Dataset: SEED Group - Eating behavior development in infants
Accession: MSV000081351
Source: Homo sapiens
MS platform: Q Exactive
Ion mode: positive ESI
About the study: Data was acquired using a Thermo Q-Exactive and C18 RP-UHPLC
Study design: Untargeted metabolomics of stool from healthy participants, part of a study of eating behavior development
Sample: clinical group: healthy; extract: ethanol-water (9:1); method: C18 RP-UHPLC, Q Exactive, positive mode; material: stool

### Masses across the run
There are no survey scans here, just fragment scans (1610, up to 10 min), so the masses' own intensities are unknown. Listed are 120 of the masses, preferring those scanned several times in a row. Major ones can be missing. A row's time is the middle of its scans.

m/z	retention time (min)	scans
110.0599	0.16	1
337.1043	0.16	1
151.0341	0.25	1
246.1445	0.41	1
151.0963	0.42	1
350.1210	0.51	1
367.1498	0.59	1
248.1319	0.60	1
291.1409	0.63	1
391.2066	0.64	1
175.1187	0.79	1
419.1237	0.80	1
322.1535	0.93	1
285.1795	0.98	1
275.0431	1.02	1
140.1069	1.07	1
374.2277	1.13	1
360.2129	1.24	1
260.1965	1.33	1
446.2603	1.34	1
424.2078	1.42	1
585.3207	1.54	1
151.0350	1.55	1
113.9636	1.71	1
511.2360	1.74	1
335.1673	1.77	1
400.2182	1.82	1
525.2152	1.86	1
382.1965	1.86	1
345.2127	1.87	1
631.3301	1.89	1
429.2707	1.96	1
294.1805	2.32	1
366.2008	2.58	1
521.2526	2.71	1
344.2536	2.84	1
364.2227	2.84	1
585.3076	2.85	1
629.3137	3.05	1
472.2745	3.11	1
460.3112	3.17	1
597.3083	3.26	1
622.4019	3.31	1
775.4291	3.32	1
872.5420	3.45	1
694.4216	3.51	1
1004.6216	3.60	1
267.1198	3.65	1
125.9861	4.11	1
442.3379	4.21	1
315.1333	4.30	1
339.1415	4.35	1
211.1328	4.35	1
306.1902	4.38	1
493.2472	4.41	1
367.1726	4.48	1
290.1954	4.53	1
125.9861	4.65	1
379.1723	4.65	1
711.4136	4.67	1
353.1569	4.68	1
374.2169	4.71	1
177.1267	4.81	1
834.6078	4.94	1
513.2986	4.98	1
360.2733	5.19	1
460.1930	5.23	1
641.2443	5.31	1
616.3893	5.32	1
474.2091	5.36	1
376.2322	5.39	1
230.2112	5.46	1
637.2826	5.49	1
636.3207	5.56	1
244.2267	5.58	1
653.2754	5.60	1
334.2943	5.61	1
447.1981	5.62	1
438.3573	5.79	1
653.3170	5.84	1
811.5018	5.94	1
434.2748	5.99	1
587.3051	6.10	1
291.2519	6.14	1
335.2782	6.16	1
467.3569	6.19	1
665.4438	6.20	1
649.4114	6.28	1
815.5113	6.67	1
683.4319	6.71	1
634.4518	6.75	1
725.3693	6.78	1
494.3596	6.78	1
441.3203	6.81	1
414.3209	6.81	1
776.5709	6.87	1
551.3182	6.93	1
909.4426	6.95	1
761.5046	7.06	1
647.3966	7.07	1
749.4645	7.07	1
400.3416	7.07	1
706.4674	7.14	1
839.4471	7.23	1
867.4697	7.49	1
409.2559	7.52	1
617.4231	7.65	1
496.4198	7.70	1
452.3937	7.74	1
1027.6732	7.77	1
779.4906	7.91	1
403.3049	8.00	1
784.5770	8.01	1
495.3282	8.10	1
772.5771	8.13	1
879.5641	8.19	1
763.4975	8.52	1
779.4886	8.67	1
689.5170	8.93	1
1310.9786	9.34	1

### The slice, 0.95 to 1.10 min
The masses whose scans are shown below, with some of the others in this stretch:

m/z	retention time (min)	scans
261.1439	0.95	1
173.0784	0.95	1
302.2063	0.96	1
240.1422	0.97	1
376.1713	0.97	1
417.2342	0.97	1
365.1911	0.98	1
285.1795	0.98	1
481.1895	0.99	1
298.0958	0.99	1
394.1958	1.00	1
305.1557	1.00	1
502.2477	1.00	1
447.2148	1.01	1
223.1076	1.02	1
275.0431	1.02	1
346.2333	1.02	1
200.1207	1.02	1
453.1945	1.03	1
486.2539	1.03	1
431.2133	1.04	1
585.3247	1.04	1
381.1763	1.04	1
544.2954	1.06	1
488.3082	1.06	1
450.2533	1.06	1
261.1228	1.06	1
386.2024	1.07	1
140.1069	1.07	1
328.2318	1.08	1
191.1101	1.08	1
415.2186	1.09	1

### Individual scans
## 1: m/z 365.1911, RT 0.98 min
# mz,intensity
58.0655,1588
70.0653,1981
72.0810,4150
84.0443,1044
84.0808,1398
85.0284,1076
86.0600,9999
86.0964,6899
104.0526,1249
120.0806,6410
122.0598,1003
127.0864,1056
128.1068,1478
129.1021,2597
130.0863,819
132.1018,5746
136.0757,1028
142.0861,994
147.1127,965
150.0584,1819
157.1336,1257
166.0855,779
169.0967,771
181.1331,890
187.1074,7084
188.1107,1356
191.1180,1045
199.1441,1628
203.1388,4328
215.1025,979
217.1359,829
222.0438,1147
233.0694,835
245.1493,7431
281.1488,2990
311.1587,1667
Mass differences fit 3 H2O to 311.1587, C6H10O5 to 203.1388. Likely formula C15H28N2O8 ([M+H]+, ion C15H29N2O8+). (p = 0.89) Class: Carboxylic acids and derivatives. A better scan would help confirm this.

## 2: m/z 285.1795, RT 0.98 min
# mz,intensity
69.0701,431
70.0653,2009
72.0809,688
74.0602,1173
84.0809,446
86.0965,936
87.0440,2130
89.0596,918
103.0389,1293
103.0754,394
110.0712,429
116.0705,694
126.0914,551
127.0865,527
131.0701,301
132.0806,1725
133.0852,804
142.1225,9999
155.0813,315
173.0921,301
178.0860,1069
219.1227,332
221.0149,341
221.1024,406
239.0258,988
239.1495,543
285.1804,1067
Likely formula C14H24N2O4 ([M+H]+, ion C14H25N2O4+). (p = 0.78) Class: Carboxylic acids and derivatives.

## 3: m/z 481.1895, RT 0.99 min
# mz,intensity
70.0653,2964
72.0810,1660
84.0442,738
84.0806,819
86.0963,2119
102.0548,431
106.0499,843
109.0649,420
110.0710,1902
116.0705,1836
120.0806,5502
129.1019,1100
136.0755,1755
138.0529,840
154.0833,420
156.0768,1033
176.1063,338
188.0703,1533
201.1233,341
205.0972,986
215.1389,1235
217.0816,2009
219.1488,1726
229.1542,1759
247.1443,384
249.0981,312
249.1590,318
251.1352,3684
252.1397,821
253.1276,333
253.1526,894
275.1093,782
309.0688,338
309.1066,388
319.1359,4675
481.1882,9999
Mass differences fit C6H10O5 to 319.1359. By mass alone: 120.0806 C8H10N+, 116.0705 C5H10NO2+, 110.0710 C5H8N3+, 86.0963 C5H12N+, 70.0653 C4H8N+.

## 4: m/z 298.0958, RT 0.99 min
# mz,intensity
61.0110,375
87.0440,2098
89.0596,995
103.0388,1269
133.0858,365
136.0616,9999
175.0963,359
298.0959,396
Marker ions: 136.0616 protonated adenine. Formula C11H15N5O3S, ion [M+H]+. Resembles 5'-methylthioadenosine (CSCC1OC(n2cnc3c(N)ncnc32)C(O)C1O) but not peak for peak; possibly an isomer.

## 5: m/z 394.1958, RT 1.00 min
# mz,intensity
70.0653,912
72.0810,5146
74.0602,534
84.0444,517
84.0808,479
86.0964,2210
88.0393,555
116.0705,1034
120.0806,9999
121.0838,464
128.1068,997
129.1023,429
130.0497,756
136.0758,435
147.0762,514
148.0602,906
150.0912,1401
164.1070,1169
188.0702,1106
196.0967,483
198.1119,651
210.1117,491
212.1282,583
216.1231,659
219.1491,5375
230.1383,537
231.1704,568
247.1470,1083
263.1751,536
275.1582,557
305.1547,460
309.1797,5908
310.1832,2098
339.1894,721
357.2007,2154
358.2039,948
Assigned product ions: 309.1797 C16H25N2O4+, 219.1491 C13H19N2O+, 120.0806 C8H10N+, 72.0810 C4H10N+. Likely formula C19H27N3O6 ([M+H]+, ion C19H28N3O6+). (p = 0.91).
Possible structures for C19H27N3O6 [M+H]+ (probability):
  0.54 Val-Phe-Glu, CC(C)C(N)C(=O)NC(Cc1ccccc1)C(=O)NC(CCC(=O)O)C(=O)O
  0.46 none of these

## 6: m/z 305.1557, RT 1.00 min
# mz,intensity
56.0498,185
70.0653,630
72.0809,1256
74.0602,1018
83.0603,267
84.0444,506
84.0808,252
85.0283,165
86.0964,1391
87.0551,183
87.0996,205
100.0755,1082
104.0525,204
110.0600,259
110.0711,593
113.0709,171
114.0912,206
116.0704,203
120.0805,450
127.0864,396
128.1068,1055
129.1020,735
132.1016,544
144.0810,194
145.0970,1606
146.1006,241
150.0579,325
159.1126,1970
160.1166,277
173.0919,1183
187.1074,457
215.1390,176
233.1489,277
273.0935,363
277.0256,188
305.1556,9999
By mass alone: 100.0755 C5H10NO+, 86.0964 C5H12N+, 74.0602 C3H8NO+, 72.0809 C4H10N+, 70.0653 C4H8N+.

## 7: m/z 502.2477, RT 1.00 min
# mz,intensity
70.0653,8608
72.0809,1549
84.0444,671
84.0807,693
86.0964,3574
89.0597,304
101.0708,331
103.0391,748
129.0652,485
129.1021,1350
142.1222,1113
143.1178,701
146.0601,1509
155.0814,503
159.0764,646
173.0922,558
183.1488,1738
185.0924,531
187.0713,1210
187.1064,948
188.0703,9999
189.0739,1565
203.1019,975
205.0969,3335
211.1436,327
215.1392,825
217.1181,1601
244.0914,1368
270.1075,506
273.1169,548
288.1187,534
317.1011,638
By mass alone: 129.1021 C6H13N2O+, 103.0391 C4H7O3+, 86.0964 C5H12N+, 72.0809 C4H10N+, 70.0653 C4H8N+. Ranked ion formulas (unconfirmed): C25H36N5O4S+ 0.13.

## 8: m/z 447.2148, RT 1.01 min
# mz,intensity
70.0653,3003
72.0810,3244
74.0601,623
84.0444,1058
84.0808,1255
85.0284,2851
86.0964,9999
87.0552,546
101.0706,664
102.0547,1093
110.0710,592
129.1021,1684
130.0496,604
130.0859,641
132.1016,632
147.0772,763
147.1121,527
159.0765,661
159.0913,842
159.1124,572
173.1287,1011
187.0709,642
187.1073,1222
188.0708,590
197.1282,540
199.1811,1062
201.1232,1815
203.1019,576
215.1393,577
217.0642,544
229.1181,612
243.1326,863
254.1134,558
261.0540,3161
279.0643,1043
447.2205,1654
Ranked ion formulas (unconfirmed): C20H35N2O7S+ 0.59. If C20H35N2O7S+: assigned product ions: 261.0540 C9H13N2O5S+, 86.0964 C5H12N+, 72.0810 C4H10N+, 70.0653 C4H8N+.

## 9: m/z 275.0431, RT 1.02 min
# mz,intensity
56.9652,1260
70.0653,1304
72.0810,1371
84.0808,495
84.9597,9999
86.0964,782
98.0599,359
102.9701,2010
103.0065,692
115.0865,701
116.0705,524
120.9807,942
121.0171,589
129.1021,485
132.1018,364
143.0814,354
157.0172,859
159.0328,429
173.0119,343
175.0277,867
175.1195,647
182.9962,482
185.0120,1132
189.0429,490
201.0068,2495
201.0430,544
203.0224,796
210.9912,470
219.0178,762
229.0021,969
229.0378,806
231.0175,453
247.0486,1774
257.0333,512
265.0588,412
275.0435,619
Likely calcium adduct ion: CaC9H15O7+. (p = 0.76)

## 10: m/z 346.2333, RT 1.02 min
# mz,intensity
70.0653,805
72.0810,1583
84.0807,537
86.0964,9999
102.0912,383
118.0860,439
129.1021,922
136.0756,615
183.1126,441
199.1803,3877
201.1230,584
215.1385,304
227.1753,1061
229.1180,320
Fragments: 199.1803 C11H23N2O+, 86.0964 C5H12N+. [M+H]+ of C16H31N3O5; a weak lead is Leu-Leu-Thr, CC(C)CC(N)C(=O)NC(CC(C)C)C(=O)NC(C(=O)O)C(C)O or something close to it. (p = 0.50) Class: Polypeptides.

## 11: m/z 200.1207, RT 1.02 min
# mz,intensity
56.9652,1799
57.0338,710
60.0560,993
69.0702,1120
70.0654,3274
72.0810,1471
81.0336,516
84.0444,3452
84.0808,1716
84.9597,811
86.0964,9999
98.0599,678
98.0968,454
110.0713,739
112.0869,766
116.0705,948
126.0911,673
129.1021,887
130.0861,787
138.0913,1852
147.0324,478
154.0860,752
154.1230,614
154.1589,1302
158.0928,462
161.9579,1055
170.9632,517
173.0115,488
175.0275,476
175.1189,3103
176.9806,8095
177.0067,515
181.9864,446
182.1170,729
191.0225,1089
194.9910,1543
By mass alone: 86.0964 C5H12N+, 84.0808 C5H10N+, 72.0810 C4H10N+, 70.0654 C4H8N+, 69.0702 C5H9+.

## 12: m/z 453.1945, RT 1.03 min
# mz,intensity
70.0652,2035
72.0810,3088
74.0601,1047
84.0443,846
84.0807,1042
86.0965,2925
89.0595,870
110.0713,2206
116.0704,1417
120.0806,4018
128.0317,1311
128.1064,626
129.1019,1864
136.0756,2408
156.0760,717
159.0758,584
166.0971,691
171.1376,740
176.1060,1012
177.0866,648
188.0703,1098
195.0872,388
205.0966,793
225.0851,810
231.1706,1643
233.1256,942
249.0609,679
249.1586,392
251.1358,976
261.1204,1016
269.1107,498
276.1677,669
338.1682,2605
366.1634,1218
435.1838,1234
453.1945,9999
Likely formula C18H30N4O8 ([M+Na]+, ion C18H30N4NaO8+). (p = 0.95) Class: Polypeptides.

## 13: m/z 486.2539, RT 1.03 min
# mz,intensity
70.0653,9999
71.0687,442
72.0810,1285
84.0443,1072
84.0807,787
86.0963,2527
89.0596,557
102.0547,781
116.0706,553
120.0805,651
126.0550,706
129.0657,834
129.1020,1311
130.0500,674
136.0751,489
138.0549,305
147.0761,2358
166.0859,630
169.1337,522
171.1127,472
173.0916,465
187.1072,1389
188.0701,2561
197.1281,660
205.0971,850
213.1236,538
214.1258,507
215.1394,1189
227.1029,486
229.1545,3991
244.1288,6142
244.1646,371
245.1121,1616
Fragment formulas: 244.1288 C10H18N3O4+, 229.1545 C11H21N2O3+, 70.0653 C4H8N+. Composition C21H36N5O8+; not identified further. (p = 0.92)

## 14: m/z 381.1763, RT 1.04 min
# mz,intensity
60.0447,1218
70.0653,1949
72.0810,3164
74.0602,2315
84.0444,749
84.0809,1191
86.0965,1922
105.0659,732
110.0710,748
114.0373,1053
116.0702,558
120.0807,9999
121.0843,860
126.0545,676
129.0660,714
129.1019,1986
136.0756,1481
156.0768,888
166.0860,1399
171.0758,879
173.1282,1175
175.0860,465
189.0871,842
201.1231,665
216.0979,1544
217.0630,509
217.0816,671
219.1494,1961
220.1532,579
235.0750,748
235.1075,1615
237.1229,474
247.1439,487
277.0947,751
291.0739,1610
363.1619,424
Fragments: 129.1019 C6H13N2O+, 120.0807 C8H10N+, 74.0602 C3H8NO+, 72.0810 C4H10N+. Likely formula C17H24N4O6 ([M+H]+, ion C17H25N4O6+). (p = 0.86)

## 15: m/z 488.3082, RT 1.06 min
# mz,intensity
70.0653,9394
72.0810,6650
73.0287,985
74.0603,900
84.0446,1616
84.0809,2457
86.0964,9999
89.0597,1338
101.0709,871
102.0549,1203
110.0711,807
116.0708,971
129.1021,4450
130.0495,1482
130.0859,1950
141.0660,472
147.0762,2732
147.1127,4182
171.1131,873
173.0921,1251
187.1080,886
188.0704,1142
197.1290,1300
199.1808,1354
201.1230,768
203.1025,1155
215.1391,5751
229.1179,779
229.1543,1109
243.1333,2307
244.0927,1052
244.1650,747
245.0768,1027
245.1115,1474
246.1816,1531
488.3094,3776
Fragments: 215.1391 C10H19N2O3+, 86.0964 C5H12N+, 72.0810 C4H10N+, 70.0653 C4H8N+. Likely formula C22H41N5O7 ([M+H]+, ion C22H42N5O7+). (p = 0.86). Class: Polypeptides.
Possible structures for C22H41N5O7 [M+H]+ (probability):
  0.05 CC(C)CC(NC(=O)C(N)CCC(=O)O)C(=O)NC(C(=O)NC(CCCCN)C(=O)O)C(C)C (in silico)
  0.03 CCC(C)C(NC(=O)C(N)CCC(=O)O)C(=O)NC(C(=O)NC(CCCCN)C(=O)O)C(C)C (in silico)
  0.03 CC(C)CC(N)C(=O)NC(CCC(=O)O)C(=O)NC(C(=O)NC(CCCCN)C(=O)O)C(C)C (in silico)
  0.89 none of these

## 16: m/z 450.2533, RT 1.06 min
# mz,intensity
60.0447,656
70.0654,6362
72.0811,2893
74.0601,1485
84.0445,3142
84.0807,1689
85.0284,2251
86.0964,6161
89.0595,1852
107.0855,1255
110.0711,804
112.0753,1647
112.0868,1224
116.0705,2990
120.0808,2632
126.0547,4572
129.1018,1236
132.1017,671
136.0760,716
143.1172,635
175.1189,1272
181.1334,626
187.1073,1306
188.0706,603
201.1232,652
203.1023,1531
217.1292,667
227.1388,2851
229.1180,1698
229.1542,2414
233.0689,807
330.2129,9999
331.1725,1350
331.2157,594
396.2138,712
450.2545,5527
By mass alone: 126.0547 C6H8NO2+, 116.0705 C5H10NO2+, 86.0964 C5H12N+, 84.0445 C4H6NO+, 70.0654 C4H8N+.

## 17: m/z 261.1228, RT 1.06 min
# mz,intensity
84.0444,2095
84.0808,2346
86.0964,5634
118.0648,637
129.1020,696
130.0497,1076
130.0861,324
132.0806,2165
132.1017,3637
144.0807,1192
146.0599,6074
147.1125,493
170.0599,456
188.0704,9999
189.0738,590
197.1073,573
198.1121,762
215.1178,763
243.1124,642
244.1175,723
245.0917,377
Fragments: 188.0704 C11H10NO2+, 146.0599 C9H8NO+, 132.0806 C9H10N+, 86.0964 C5H12N+, 84.0808 C5H10N+, 84.0444 C4H6NO+. Composition C14H17N2O3+; not identified further. (p = 0.99)

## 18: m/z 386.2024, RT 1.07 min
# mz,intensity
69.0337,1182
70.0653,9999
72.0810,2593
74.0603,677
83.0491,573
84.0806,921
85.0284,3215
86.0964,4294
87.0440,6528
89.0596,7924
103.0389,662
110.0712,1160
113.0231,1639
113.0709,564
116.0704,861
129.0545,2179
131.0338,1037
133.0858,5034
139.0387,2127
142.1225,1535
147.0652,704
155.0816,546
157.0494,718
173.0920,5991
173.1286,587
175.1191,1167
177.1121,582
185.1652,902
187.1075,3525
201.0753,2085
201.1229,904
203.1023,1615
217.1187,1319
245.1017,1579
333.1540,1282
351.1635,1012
Ion formula probably C15H32NO10+. This spectrum alone may not be enough to confirm it. (p = 0.56)

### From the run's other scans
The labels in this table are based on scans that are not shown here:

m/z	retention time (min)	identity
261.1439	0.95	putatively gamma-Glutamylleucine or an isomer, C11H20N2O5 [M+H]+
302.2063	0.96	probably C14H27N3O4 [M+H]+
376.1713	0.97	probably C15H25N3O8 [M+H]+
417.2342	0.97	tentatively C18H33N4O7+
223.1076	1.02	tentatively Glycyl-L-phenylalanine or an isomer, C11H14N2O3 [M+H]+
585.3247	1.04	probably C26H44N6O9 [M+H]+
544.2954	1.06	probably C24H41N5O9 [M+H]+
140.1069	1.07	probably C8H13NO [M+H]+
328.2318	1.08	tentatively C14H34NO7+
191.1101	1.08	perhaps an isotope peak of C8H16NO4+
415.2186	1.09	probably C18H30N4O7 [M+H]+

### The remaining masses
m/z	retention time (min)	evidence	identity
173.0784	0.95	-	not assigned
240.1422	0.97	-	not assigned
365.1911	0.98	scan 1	probably C15H28N2O8 [M+H]+
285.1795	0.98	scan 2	probably C14H24N2O4 [M+H]+
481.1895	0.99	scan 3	not assigned
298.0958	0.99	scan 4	tentatively 5'-methylthioadenosine or an isomer, C11H15N5O3S [M+H]+
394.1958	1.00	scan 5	probably C19H27N3O6 [M+H]+
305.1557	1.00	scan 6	not assigned
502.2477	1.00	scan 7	not assigned
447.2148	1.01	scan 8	not assigned
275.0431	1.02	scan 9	probably a calcium adduct ion
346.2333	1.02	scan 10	tentatively Leu-Leu-Thr or an isomer, C16H31N3O5 [M+H]+
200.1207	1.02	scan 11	not assigned
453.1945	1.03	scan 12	probably C18H30N4O8 [M+Na]+
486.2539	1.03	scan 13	C21H36N5O8+
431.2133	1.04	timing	probably [M+H]+ of the molecule that gives 453.1945 (C18H30N4O8)
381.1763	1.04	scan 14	probably C17H24N4O6 [M+H]+
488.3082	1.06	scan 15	probably C22H41N5O7 [M+H]+
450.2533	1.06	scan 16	not assigned
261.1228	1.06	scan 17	C14H17N2O3+
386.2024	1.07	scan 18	tentatively C15H32NO10+

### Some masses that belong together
- At 1.03 min, 2 masses probably come from one molecule, C18H30N4O8: 453.1945 [M+Na]+ and 431.2133 [M+H]+.